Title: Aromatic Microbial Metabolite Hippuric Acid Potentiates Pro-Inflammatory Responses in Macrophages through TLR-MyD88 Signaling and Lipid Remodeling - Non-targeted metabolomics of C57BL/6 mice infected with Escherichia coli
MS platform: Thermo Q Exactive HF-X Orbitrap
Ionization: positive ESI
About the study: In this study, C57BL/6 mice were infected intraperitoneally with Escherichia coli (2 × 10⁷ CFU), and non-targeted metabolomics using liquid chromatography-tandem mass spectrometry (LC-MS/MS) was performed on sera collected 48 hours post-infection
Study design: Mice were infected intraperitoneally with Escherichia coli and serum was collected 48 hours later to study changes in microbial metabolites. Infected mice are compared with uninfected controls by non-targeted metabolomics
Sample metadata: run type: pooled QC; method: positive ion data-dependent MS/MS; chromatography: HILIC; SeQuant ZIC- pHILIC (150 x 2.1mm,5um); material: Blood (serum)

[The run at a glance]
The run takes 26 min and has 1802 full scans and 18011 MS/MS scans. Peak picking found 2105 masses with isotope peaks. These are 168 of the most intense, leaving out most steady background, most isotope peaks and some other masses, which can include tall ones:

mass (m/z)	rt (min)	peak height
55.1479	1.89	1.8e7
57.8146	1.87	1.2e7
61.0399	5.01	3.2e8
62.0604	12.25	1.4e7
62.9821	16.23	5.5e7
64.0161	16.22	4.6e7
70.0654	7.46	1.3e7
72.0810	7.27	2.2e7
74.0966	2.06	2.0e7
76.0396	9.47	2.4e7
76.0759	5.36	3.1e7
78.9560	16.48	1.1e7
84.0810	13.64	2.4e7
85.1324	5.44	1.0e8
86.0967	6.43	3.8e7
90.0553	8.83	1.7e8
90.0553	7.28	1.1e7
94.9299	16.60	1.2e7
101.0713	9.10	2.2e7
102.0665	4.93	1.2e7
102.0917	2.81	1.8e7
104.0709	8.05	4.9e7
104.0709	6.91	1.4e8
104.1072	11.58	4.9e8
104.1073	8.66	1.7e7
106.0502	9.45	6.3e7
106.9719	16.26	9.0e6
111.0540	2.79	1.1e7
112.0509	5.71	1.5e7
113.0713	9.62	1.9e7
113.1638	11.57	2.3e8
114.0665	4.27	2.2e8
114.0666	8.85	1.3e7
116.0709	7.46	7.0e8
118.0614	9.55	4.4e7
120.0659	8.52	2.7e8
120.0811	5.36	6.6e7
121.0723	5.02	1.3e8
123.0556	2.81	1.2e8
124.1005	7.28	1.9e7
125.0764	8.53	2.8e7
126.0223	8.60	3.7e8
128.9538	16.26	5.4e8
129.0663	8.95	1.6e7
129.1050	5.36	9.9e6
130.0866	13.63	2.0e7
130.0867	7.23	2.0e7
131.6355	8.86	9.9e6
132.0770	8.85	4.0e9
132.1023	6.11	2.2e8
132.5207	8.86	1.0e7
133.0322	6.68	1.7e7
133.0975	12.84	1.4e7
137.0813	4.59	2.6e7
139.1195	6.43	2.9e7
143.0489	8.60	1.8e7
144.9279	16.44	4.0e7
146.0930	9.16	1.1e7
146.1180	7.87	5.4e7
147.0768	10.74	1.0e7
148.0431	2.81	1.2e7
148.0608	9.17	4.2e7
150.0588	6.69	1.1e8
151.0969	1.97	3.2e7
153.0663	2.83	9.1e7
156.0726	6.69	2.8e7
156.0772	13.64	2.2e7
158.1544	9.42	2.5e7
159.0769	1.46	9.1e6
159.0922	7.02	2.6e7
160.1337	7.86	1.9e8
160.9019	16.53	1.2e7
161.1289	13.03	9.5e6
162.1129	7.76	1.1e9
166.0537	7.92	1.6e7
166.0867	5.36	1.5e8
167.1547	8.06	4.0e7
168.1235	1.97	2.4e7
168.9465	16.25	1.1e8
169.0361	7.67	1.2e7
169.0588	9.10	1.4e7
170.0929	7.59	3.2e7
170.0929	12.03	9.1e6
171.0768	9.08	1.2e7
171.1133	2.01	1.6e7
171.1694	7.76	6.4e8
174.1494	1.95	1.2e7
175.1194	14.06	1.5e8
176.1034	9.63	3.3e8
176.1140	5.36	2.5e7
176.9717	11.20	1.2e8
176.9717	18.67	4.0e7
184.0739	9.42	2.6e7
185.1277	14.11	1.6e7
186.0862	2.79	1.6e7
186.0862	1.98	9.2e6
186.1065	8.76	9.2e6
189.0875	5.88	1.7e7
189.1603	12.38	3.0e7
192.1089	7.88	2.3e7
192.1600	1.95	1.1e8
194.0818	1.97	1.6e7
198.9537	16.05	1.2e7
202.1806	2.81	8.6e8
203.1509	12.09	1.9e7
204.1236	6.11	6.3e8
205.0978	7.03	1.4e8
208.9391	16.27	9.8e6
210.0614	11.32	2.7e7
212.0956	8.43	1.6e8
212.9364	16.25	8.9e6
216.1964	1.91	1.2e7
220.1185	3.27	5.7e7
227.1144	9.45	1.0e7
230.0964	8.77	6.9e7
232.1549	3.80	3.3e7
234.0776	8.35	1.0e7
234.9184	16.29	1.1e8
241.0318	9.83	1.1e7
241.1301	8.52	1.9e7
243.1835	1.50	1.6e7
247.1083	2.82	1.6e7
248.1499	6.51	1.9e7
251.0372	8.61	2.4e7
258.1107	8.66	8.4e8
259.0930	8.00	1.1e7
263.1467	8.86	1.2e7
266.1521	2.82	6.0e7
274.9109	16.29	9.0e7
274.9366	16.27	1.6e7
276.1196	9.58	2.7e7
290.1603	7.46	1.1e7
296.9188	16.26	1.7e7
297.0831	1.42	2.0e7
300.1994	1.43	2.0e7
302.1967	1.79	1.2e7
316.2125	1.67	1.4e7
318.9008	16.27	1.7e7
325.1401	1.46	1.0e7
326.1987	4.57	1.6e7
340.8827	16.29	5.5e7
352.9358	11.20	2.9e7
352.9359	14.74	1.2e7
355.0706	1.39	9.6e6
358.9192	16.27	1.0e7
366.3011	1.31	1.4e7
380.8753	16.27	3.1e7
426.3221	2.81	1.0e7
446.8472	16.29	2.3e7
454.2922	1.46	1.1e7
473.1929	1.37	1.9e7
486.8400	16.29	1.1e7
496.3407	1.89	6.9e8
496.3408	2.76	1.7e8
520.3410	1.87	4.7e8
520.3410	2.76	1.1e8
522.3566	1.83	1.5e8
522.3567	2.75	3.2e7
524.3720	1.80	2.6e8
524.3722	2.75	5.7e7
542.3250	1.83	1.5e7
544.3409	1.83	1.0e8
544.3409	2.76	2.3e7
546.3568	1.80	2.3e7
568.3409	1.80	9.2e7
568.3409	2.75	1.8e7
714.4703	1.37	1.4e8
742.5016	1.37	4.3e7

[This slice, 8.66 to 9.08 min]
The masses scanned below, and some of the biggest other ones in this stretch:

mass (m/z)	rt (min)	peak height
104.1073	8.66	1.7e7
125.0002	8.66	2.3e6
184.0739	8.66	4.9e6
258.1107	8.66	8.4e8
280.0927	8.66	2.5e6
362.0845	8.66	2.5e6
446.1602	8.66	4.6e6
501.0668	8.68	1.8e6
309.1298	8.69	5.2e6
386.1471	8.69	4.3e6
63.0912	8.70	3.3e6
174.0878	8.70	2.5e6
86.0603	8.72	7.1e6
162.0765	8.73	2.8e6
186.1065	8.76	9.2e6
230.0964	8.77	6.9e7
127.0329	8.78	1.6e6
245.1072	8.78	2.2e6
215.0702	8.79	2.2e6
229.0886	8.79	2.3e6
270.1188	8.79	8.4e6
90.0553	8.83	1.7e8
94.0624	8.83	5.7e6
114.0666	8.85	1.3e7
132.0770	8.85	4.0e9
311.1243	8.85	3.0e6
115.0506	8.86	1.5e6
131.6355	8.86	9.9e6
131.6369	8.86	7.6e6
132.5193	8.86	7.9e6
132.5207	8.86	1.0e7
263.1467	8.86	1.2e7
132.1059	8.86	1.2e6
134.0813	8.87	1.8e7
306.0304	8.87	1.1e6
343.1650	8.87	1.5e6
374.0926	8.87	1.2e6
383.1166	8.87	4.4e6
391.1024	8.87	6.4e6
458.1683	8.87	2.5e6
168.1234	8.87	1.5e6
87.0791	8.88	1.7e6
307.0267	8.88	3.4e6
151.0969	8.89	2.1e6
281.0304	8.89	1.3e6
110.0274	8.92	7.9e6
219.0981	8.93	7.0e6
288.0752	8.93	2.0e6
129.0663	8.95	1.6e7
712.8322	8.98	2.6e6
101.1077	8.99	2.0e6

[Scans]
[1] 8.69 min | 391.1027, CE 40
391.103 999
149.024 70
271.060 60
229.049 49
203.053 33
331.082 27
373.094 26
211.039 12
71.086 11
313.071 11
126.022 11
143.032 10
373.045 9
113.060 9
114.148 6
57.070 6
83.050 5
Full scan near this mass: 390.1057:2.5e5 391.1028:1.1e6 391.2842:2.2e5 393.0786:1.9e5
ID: Precursor loses C2H4O2 to 331.082, C6H10O5 to 229.049, C6H12O6 to 211.039. Fragments with one fitting formula: 113.060 C6H9O2+, 83.050 C5H7O+, 71.086 C5H11+, 57.070 C4H9+. No formula scored well. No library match.

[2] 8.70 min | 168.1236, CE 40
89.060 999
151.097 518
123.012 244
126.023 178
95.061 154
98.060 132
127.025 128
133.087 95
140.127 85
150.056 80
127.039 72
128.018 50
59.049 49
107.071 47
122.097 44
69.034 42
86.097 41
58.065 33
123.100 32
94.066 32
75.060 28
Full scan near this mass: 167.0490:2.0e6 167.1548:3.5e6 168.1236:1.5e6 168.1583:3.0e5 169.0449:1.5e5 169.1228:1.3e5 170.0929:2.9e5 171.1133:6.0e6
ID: [M+NH4]+ of C6H14O4; a weak lead is Triethylene glycol, OCCOCCOCCO or something close to it.
Possible structures for C6H14O4 [M+NH4]+ (probability): Triethylene glycol, OCCOCCOCCO: 47%; not listed: 53%
Peak formulas, by exact mass: m/z 59.049 C3H7O+; m/z 69.034 C4H5O+; m/z 89.060 C4H9O2+; m/z 107.071 C4H11O3+ loss of C2H7NO; m/z 133.087 C6H13O3+ loss of H2O + NH3; m/z 151.097 C6H15O4+ loss of NH3

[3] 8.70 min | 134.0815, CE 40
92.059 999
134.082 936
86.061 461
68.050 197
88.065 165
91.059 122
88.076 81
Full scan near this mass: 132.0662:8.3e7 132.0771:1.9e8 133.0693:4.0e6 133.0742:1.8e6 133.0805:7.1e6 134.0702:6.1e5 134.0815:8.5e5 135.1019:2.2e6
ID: Ion formula C5H12NO3+; adduct and structure open. This ion alone may not settle the call.

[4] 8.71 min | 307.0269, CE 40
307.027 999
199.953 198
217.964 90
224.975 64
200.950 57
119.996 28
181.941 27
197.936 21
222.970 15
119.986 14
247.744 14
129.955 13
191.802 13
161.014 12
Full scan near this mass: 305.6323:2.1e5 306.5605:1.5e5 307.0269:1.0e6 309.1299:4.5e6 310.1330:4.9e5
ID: Reads as inorganic or metal-containing ion.

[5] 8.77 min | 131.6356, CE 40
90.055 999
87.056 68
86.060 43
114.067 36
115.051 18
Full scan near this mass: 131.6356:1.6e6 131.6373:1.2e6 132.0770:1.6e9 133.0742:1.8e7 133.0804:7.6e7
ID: No formula scored well. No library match. The spectrum may be mixed.

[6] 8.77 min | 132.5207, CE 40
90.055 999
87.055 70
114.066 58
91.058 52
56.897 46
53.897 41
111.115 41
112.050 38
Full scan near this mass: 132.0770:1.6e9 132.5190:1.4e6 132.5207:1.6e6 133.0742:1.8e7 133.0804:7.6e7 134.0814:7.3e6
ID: No formula scored well. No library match. The spectrum may be mixed.

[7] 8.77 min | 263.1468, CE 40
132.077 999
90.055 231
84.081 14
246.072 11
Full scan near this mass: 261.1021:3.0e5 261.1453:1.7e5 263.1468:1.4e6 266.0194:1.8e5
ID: Ion formula probably C8H19N6O4+.
Peak formulas, by exact mass: m/z 90.055 C3H8NO2+ loss of C5H11N5O2; m/z 132.077 C4H10N3O2+ loss of C4H9N3O2

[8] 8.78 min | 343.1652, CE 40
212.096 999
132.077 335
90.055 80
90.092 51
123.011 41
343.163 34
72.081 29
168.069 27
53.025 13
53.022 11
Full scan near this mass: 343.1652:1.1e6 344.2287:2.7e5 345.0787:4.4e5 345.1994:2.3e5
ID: Fragments with one fitting formula: 90.092 C4H12NO+, 90.055 C3H8NO2+. No formula scored well. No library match.

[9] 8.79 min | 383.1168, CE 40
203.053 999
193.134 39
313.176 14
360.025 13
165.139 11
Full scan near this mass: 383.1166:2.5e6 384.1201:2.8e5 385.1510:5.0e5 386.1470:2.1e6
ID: Ion formula probably C12H24NaO12+.
Peak formulas, by exact mass: m/z 203.053 C6H12NaO6+ loss of C6H12O6

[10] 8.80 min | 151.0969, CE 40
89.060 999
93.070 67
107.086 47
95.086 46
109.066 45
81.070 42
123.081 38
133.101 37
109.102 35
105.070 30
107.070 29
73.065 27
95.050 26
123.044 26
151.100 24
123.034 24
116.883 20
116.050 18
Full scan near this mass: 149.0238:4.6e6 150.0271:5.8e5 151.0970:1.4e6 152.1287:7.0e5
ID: Ion C6H15O4+, likely [M+H]+ of C6H14O4; structure open.
Possible structures for C6H14O4 [M+H]+ (probability): Triethylene glycol, OCCOCCOCCO: 51%; not listed: 49%
Peak formulas, by exact mass: m/z 89.060 C4H9O2+ loss of C2H6O2

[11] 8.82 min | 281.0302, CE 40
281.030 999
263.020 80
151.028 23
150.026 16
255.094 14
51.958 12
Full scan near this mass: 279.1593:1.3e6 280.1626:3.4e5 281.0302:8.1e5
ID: Ion formula probably C12H9O8+.
Possible structures for C12H8O8 [M+H]+ (probability): 7-hydroxy-5-methoxy-2-oxochromene-3,6-dicarboxylic acid, COc1c(C(=O)O)c(O)cc2oc(=O)c(C(=O)O)cc12: 8%; 1,4,5,6,7,8-hexahydroxynaphthalene-2,3-dicarbaldehyde, O=Cc1c(C=O)c(O)c2c(O)c(O)c(O)c(O)c2c1O: 3%; not listed: 89%
Peak formulas, by exact mass: m/z 263.020 C12H7O7+ loss of H2O; m/z 281.030 precursor

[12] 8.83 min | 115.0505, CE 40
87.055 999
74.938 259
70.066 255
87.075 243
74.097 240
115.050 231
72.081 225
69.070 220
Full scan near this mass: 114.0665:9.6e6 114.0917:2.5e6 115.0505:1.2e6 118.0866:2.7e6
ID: Ion C4H7N2O2+, likely [M+H]+ of C4H6N2O2; structure open.

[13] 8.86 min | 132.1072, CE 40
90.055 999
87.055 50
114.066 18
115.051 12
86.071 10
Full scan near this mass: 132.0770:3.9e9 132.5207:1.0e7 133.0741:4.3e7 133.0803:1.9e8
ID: No formula scored well. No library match. The spectrum may be mixed.

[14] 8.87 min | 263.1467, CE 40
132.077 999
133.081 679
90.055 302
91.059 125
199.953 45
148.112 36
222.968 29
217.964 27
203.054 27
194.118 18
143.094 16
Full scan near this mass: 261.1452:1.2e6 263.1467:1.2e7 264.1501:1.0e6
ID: Ion formula probably C8H19N6O4+.
Peak formulas, by exact mass: m/z 90.055 C3H8NO2+ loss of C5H11N5O2; m/z 132.077 C4H10N3O2+ loss of C4H9N3O2

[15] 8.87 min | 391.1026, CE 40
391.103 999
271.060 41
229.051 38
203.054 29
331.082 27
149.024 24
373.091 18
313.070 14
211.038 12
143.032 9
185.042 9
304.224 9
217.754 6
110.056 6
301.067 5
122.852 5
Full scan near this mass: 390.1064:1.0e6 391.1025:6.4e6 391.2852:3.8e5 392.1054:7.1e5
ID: Precursor loses H2O to 373.091, C2H4O2 to 331.082, C6H10O5 to 229.051, C6H12O6 to 211.038. No formula scored well. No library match.

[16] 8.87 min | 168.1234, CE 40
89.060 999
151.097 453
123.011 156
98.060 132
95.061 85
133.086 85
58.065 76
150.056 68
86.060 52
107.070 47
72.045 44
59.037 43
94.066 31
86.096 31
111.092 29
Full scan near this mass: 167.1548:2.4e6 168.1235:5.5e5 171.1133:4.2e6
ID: [M+NH4]+ of C6H14O4; a weak lead is Triethylene glycol, OCCOCCOCCO or something close to it.
Possible structures for C6H14O4 [M+NH4]+ (probability): Triethylene glycol, OCCOCCOCCO: 49%; not listed: 51%
Peak formulas, by exact mass: m/z 89.060 C4H9O2+; m/z 107.070 C4H11O3+ loss of C2H7NO; m/z 133.086 C6H13O3+ loss of H2O + NH3; m/z 151.097 C6H15O4+ loss of NH3

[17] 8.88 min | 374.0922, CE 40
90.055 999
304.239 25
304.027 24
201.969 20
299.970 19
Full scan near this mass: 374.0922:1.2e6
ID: Fragments with one fitting formula: 90.055 C3H8NO2+. Tentative formulas, best first: C15H20NO8S+ 0.16. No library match.

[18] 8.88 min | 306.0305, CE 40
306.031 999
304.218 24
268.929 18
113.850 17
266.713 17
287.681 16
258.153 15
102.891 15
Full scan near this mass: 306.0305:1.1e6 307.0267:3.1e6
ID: Reads as inorganic or metal-containing ion.

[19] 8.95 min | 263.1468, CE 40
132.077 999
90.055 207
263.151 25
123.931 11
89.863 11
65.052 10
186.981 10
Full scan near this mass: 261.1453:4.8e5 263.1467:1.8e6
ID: Tentatively Creatine, CN(CC(=O)O)C(=N)N (C4H9N3O2, [2M+H]+). This ion alone may not settle the call.
Peak formulas, by exact mass: m/z 90.055 C3H8NO2+ loss of C5H11N5O2; m/z 132.077 C4H10N3O2+ loss of C4H9N3O2

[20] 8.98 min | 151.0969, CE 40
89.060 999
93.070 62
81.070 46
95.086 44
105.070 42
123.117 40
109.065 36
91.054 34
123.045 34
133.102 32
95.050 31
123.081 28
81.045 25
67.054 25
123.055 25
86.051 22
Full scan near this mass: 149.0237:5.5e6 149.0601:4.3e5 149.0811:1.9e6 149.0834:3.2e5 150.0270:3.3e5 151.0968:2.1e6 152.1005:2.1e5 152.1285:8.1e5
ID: [M+H]+ of C6H14O4; a weak lead is Triethylene glycol, OCCOCCOCCO or something close to it.
Possible structures for C6H14O4 [M+H]+ (probability): Triethylene glycol, OCCOCCOCCO: 45%; not listed: 55%
Peak formulas, by exact mass: m/z 89.060 C4H9O2+ loss of C2H6O2

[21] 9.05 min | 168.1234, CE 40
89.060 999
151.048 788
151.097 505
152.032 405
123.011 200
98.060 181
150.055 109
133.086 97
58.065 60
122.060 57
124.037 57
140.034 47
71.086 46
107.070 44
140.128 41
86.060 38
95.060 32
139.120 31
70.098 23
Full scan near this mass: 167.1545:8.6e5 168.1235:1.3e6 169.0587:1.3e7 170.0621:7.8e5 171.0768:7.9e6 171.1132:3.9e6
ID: Ion formula C6H18NO4+; adduct and structure open. This ion alone may not settle the call.
Peak formulas, by exact mass: m/z 71.086 C5H11+; m/z 89.060 C4H9O2+; m/z 107.070 C4H11O3+ loss of C2H7NO; m/z 133.086 C6H13O3+ loss of H2O + NH3; m/z 151.097 C6H15O4+ loss of NH3

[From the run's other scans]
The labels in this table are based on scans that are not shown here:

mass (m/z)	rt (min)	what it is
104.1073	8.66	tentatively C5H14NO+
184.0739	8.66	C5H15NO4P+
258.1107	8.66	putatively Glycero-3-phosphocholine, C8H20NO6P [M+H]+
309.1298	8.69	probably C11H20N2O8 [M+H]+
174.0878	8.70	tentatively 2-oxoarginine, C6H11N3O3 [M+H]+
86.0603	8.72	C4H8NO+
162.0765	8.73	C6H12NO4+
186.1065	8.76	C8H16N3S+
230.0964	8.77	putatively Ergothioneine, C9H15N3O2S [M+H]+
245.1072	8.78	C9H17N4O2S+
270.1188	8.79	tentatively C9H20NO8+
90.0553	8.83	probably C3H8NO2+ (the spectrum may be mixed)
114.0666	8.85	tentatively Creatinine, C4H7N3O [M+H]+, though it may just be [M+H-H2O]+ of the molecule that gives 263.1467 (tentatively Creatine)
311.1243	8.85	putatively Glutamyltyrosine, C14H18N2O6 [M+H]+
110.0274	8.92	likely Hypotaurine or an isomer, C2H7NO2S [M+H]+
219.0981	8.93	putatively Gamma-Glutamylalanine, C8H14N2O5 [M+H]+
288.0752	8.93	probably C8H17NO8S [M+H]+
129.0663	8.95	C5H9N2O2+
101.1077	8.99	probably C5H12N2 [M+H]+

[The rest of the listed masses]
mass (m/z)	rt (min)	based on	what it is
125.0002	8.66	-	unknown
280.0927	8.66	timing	probably [M+Na]+ of the molecule that gives 258.1107 (putatively Glycero-3-phosphocholine)
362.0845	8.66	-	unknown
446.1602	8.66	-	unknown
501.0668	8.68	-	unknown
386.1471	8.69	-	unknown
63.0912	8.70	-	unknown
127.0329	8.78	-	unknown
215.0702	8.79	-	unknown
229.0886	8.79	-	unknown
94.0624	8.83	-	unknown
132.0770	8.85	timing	probably [M+H]+ of the molecule that gives 263.1467 (tentatively Creatine)
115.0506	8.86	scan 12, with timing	probably [M+H-NH3]+ of the molecule that gives 263.1467 (tentatively Creatine)
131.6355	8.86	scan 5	unknown
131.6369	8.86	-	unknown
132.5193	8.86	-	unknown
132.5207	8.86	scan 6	unknown
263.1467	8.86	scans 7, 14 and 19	tentatively Creatine, C4H9N3O2 [2M+H]+
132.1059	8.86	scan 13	unknown
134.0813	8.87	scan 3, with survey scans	probably an isotope peak of 132.0770, and not the ion that its scan alone suggests
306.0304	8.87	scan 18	probably an inorganic or metal-containing ion
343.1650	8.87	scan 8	unknown
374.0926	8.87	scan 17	unknown
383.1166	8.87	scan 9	tentatively C12H24NaO12+
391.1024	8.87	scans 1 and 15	unknown
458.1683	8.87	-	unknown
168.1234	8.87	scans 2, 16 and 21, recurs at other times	tentatively Triethylene glycol or an isomer, C6H14O4 [M+NH4]+, usually a lab contaminant (perhaps background, or a peak's tail)
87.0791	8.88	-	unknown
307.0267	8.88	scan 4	probably an inorganic or metal-containing ion
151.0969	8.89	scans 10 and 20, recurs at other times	tentatively Triethylene glycol or an isomer, C6H14O4 [M+H]+, usually a lab contaminant (perhaps background, or a peak's tail)
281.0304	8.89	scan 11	tentatively C12H9O8+
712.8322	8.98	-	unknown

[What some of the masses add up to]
- At 8.66 min, 2 masses probably come from one molecule, putatively Glycero-3-phosphocholine (C8H20NO6P): 258.1107 [M+H]+ and 280.0927 [M+Na]+.
- At 8.86 min, 3 masses probably come from one molecule, tentatively Creatine (C4H9N3O2): 263.1467 [2M+H]+, 132.0770 [M+H]+ and 115.0506 [M+H-NH3]+.